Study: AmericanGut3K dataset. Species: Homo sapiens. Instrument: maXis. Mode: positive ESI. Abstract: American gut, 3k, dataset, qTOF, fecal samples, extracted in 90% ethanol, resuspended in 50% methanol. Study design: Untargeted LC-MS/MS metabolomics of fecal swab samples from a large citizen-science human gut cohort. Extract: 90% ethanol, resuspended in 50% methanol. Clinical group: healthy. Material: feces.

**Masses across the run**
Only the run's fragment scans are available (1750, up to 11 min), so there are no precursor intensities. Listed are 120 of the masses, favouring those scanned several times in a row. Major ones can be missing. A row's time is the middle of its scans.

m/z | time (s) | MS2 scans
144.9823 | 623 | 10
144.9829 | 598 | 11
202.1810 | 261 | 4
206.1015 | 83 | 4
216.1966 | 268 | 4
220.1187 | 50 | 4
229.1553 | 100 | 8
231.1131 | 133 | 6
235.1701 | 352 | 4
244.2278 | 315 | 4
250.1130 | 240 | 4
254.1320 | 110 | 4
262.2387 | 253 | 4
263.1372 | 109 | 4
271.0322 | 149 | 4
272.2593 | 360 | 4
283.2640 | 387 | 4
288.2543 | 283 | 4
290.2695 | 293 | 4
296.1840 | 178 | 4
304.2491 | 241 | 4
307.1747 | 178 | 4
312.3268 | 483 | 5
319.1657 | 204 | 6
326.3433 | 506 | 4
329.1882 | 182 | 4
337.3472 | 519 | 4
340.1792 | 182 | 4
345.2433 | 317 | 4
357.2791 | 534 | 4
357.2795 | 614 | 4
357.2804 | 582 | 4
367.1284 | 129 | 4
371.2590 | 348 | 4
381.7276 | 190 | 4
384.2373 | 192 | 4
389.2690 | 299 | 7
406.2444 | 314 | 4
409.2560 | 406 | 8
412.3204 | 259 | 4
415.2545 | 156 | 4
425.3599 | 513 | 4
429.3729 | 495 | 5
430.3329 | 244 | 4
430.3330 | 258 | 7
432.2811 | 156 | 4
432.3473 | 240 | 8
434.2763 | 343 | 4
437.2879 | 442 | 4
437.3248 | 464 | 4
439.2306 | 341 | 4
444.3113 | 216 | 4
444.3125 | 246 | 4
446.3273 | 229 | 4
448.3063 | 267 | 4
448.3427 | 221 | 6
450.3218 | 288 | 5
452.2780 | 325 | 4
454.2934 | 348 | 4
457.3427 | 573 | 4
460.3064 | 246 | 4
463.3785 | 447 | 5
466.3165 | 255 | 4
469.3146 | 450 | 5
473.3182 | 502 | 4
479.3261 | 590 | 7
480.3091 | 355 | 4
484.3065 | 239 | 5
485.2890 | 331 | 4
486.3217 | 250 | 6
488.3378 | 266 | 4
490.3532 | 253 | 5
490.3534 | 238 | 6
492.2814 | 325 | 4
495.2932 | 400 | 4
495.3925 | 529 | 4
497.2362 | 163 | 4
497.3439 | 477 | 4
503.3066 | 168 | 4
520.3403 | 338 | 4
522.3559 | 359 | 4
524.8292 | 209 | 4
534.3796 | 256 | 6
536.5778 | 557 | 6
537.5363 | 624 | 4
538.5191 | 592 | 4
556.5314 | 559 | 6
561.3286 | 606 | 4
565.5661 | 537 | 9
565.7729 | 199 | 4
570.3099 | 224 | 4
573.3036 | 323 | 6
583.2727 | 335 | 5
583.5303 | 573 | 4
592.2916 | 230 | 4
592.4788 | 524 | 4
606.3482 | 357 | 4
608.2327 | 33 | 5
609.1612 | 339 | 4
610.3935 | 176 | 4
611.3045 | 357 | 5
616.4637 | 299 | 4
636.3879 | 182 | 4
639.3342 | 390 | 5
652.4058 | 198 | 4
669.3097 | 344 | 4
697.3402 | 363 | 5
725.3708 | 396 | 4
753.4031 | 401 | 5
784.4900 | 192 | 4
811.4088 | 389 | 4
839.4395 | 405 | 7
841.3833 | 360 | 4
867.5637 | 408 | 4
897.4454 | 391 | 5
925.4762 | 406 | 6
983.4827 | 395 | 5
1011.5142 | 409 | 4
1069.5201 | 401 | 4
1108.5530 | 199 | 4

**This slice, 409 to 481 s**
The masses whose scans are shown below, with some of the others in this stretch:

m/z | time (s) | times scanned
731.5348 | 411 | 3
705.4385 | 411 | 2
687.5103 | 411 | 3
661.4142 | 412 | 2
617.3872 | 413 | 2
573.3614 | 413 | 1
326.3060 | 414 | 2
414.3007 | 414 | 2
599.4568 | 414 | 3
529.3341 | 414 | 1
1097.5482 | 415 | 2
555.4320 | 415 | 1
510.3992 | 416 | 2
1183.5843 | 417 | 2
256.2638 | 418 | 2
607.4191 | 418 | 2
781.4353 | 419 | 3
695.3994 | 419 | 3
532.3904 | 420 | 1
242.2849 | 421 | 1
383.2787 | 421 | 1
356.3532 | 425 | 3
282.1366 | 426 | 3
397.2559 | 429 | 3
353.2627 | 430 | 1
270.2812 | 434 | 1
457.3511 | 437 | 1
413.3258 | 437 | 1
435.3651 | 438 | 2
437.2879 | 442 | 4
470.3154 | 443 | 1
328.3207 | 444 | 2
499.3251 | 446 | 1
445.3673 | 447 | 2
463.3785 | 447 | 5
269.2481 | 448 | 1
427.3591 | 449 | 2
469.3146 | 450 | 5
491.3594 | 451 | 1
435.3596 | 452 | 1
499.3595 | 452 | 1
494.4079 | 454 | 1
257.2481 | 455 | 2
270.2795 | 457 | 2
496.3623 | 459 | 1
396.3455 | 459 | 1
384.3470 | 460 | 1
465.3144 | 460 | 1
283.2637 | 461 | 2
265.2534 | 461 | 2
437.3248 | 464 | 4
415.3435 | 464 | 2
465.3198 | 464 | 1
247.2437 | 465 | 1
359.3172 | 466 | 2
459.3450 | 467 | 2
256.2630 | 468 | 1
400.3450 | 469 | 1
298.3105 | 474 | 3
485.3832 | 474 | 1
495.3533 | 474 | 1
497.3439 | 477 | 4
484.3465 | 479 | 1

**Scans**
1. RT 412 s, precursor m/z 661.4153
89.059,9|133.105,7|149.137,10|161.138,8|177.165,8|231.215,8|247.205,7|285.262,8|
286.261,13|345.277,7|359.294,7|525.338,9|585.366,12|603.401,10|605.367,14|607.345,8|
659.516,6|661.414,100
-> Tentative composition C32H62NaO12+. This scan alone may not settle the call.

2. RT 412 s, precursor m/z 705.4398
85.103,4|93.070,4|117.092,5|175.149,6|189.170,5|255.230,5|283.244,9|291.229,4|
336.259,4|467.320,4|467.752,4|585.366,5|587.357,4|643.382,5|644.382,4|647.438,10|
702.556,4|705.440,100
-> Ion formula C34H66NaO13+; adduct and structure open. This scan alone may not settle the call.

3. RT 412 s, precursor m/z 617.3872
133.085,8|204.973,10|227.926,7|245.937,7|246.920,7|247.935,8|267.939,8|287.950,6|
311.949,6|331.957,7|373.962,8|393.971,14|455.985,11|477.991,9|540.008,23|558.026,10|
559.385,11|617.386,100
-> Tentative composition C30H58NaO11+. This scan alone may not settle the call.

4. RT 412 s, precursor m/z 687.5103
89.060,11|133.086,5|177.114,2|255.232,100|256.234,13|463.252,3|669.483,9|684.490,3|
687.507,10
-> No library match. Formula: undetermined. By mass alone: 133.086 C6H13O3+, 89.060 C4H9O2+.

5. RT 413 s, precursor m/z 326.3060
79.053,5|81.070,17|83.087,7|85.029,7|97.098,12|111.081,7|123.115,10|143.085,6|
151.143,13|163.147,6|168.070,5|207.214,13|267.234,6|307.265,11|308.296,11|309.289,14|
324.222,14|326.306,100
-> C20H40NO2+; most likely C20H39NO2 as [M+H]+. No structure assigned.

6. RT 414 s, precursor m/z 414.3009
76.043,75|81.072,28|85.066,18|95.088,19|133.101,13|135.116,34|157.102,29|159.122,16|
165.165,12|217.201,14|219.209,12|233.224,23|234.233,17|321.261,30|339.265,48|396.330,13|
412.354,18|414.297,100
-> Tentative composition C26H40NO3+.

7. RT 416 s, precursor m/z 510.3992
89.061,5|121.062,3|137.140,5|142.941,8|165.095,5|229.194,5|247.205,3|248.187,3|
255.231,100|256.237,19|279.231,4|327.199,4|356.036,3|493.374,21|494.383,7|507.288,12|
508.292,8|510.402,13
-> C26H56NO8+; most likely C26H52O8 as [M+NH4]+. No structure assigned. This scan alone may not settle the call. (p = 0.84).
Peaks:
  229.194 C17H25+
  255.231 C16H31O2+
  279.231 C18H31O2+
  493.374 C26H53O8+ loss of NH3
  510.402 C26H56NO8+ (precursor)
Candidates for C26H52O8 [M+NH4]+, with the chance of each:
  CCCCCCCCCCCCCC(=O)OCCOCCOCCOCCOCCOCCO (47%)
  other (53%)

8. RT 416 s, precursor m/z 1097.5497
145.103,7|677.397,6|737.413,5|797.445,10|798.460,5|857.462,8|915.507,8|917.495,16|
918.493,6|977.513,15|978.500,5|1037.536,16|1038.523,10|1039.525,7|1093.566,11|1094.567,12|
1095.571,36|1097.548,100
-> Tentative composition C53H86NaO22+. This scan alone may not settle the call. (p = 0.69).
Peaks:
  918.493 C47H75NaO16+•
  977.513 C51H77O18+
  1037.536 C53H81O20+
  1097.548 C53H86NaO22+ (precursor)

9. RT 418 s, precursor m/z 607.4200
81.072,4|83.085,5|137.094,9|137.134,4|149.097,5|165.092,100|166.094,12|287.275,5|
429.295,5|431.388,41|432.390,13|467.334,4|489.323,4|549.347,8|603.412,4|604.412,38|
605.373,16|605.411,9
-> Ion formula C35H59O8+; adduct and structure open. This scan alone may not settle the call.

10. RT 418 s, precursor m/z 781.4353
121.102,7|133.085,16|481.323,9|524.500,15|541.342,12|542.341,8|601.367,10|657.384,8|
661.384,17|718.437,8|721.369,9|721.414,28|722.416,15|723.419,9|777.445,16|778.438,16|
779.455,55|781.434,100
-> Tentative composition C39H66NaO14+. This scan alone may not settle the call.

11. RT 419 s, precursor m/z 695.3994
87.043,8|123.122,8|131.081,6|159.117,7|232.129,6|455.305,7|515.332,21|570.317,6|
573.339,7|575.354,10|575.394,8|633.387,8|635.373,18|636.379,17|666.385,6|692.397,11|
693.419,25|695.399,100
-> Tentative composition C35H60NaO12+. This scan alone may not settle the call. (p = 0.77).
Peaks:
  87.043 C4H7O2+
  159.117 C12H15+
  515.332 C29H48NaO6+ loss of C6H12O6
  633.387 C32H57O12+ loss of C3H3Na
  635.373 C33H56NaO10+ loss of C2H4O2
  636.379 C33H57NaO10+•
  695.399 C35H60NaO12+ (precursor)

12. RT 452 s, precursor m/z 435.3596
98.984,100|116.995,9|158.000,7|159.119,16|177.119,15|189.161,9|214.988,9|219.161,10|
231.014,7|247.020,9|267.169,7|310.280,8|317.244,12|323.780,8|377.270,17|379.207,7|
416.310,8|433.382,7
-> Ion formula C24H52O4P+; adduct and structure open. (p = 0.92).
Peaks:
  98.984 H4O4P+
Candidates for C24H51O4P [M+H]+, with the chance of each:
  Tris(2-ethylhexyl)phosphate, CCCCC(CC)COP(=O)(OCC(CC)CCCC)OCC(CC)CCCC (27%)
  didodecyl hydrogen phosphate, CCCCCCCCCCCCOP(=O)(O)OCCCCCCCCCCCC (6%)
  trioctyl phosphate, CCCCCCCCOP(=O)(OCCCCCCCC)OCCCCCCCC (5%)
  other (62%)

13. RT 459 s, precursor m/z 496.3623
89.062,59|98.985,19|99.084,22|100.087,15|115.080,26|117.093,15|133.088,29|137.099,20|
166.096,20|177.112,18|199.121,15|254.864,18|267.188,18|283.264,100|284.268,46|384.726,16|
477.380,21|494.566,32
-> Tentative composition C28H50NO6+.

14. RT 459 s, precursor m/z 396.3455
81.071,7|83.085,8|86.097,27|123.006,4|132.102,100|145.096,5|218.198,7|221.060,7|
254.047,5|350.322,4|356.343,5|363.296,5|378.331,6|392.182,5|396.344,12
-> Tentatively the lipid FA 18:1 amide of leucine (C24H45NO3, [M+H]+). This scan alone may not settle the call. (p = 0.70).
Peaks:
  83.085 C6H11+
  86.097 C5H12N+
  132.102 C6H14NO2+
  396.344 C24H46NO3+ (precursor)

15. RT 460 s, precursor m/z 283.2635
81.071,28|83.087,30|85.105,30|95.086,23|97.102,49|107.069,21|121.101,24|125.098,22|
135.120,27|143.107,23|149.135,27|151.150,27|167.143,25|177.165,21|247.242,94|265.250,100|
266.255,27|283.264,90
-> Ion formula C18H35O2+; adduct and structure open. This scan alone may not settle the call.

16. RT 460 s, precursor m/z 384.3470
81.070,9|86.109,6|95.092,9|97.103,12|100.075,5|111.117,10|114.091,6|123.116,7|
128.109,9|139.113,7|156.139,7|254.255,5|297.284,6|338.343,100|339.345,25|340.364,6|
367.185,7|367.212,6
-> C23H46NO3+; most likely C23H45NO3 as [M+H]+. No structure assigned. (p = 0.82).
Peaks:
  81.070 C6H9+
  100.075 C5H10NO+
  111.117 C8H15+
  114.091 C6H12NO+
  123.116 C9H15+
  156.139 C9H18NO+
  338.343 C22H44NO+ loss of CH2O2

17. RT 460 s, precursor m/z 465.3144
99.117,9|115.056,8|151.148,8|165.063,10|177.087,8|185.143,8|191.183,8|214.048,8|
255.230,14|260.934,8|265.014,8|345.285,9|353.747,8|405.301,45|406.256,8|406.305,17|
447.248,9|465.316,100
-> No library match. Formula: undetermined. By mass alone: 151.148 C11H19+, 99.117 C7H15+.

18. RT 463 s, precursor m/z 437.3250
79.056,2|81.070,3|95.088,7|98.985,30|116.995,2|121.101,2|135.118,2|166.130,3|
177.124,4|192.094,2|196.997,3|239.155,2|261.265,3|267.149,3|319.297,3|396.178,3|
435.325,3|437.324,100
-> C24H46NaO5+; most likely C24H46O5 as [M+Na]+. No structure assigned. This ion alone may not settle the call. (p = 0.75).
Peaks:
  81.070 C6H9+
  121.101 C9H13+
  177.124 C10H18NaO+
  437.324 C24H46NaO5+ (precursor)

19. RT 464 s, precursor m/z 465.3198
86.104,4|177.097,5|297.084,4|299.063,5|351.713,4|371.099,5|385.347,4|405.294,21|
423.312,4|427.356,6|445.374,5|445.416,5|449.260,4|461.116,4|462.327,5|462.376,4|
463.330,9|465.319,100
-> Tentative composition C25H46NaO6+. This scan alone may not settle the call.

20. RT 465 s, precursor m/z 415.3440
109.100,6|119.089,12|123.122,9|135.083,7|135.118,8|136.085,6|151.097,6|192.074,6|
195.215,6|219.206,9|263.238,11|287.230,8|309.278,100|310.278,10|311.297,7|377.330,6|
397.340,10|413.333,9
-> Elutes with scan 18, and together they fit one molecule, C24H46O5, as [M+Na]+ there and [M+H]+ here. That would make the ion C24H47O5+.
Peaks:
  151.097 C6H15O4+
  309.278 C20H37O2+ loss of C4H10O3
Candidates for C24H46O5 [M+H]+, with the chance of each:
  2-[2-(2-hydroxyethoxy)ethoxy]ethyl (Z)-octadec-9-enoate, CCCCCCCCC=CCCCCCCCC(=O)OCCOCCOCCO (39%)
  other (61%)

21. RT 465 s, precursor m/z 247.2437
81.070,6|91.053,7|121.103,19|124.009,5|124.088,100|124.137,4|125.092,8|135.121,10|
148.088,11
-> Tentative composition C18H31+. This scan alone may not settle the call. Some main peaks are unassigned, so the spectrum may be mixed.

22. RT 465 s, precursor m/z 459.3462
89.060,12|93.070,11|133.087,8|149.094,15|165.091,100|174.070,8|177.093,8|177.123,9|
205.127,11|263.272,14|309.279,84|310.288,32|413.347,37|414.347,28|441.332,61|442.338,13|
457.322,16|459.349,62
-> Ion formula C29H47O4+; adduct and structure open. (p = 0.97).
Peaks:
  93.070 C7H9+
  165.091 C10H13O2+
  263.272 C19H35+ loss of C10H12O4
  309.279 C20H37O2+ loss of C9H10O2
  414.347 C28H46O2+•
  459.349 C29H47O4+ (precursor)

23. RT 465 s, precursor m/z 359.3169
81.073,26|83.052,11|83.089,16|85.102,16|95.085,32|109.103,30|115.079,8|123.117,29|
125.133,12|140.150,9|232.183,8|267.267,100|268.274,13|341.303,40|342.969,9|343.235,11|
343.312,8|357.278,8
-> C21H43O4+; most likely C21H42O4 as [M+H]+. No structure assigned. This scan alone may not settle the call. (p = 0.90).
Peaks:
  95.085 C7H11+
  123.117 C9H15+
  267.267 C18H35O+ loss of C3H8O3
  341.303 C21H41O3+ loss of H2O

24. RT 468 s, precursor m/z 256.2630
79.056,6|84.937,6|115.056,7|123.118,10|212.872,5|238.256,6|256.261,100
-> Tentative composition C16H34NO+.

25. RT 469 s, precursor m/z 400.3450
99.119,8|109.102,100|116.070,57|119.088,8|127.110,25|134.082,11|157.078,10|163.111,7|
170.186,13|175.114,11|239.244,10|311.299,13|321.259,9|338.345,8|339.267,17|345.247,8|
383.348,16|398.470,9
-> Tentative composition C23H46NO4+. This scan alone may not settle the call. (p = 0.83).
Peaks:
  109.102 C8H13+
  116.070 C5H10NO2+
  163.111 C11H15O+

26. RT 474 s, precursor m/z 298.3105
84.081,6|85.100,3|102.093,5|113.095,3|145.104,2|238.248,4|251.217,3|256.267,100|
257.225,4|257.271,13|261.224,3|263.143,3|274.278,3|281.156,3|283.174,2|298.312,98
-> Ion formula C19H40NO+; adduct and structure open. This scan alone may not settle the call.

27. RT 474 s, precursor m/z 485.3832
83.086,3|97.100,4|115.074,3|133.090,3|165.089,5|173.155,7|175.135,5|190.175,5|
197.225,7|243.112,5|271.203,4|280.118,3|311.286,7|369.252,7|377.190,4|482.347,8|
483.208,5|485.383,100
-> Tentative composition C28H53O6+. This scan alone may not settle the call.

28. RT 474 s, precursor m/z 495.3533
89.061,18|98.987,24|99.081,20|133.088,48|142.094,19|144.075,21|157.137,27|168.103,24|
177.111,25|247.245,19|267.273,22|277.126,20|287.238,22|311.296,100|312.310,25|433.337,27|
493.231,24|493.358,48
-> Tentative composition C24H52N2O6P+. This scan alone may not settle the call.

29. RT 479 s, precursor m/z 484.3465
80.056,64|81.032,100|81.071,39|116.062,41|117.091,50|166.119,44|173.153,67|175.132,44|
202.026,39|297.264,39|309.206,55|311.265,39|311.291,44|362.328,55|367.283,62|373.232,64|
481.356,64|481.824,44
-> Tentative composition C27H50NO4S+. This scan alone may not settle the call.

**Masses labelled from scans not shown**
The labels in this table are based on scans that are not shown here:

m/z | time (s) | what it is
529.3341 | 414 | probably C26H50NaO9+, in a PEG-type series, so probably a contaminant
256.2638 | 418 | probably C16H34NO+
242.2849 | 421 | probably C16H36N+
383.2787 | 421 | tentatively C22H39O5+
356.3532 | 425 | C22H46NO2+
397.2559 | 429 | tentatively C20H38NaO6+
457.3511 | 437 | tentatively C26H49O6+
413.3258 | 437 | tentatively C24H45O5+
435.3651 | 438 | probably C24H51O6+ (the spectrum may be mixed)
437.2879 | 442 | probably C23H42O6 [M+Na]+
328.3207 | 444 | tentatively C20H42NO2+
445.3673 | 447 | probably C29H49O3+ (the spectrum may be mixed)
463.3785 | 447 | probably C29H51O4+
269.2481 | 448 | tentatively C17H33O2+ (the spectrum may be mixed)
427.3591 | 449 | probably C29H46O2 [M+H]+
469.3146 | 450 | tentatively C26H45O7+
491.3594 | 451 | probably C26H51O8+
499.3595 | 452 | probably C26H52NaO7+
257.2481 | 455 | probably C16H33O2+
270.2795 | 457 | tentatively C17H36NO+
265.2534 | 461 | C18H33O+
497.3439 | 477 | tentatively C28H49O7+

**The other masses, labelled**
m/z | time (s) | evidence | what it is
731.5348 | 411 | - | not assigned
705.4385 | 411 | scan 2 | probably C34H66NaO13+, in a PEG-type series, so probably a contaminant
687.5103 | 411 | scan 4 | not assigned
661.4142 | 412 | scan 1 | tentatively C32H62NaO12+, in a PEG-type series, so probably a contaminant
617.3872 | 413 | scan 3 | tentatively C30H58NaO11+, in a PEG-type series, so probably a contaminant
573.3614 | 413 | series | likely an ethoxylated polymer, one of a series 44.026 Da apart in neutral mass
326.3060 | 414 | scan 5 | probably C20H39NO2 [M+H]+
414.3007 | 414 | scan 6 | tentatively C26H40NO3+
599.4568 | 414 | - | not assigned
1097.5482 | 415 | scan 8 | tentatively C53H86NaO22+
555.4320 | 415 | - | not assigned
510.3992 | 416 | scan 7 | probably C26H52O8 [M+NH4]+
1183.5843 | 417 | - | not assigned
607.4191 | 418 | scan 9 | probably C35H59O8+
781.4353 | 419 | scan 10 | tentatively C39H66NaO14+
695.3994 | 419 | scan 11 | tentatively C35H60NaO12+
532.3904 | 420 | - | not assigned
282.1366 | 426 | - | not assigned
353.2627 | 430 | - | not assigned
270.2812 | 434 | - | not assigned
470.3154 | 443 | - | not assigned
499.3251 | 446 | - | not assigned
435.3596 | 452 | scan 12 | C24H52O4P+
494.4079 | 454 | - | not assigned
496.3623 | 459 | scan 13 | tentatively C28H50NO6+
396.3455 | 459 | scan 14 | tentatively FA 18:1 amide of leucine, C24H45NO3 [M+H]+
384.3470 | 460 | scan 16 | probably C23H45NO3 [M+H]+
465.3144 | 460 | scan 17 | not assigned
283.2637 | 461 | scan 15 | probably C18H35O2+
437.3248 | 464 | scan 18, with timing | probably [M+Na]+ of the molecule that gives 415.3435 (C24H46O5)
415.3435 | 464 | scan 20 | probably C24H46O5 [M+H]+
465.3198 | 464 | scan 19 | tentatively C25H46NaO6+
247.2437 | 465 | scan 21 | tentatively C18H31+ (the spectrum may be mixed)
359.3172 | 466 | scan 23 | probably C21H42O4 [M+H]+
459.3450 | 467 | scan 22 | C29H47O4+
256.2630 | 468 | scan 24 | tentatively C16H34NO+
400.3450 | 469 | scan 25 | tentatively C23H46NO4+
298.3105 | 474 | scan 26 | probably C19H40NO+
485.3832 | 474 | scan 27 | tentatively C28H53O6+
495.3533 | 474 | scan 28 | tentatively C24H52N2O6P+
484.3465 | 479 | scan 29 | tentatively C27H50NO4S+

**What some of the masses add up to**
- At 464 s, 2 masses probably come from one molecule, C24H46O5: 415.3435 [M+H]+ and 437.3248 [M+Na]+.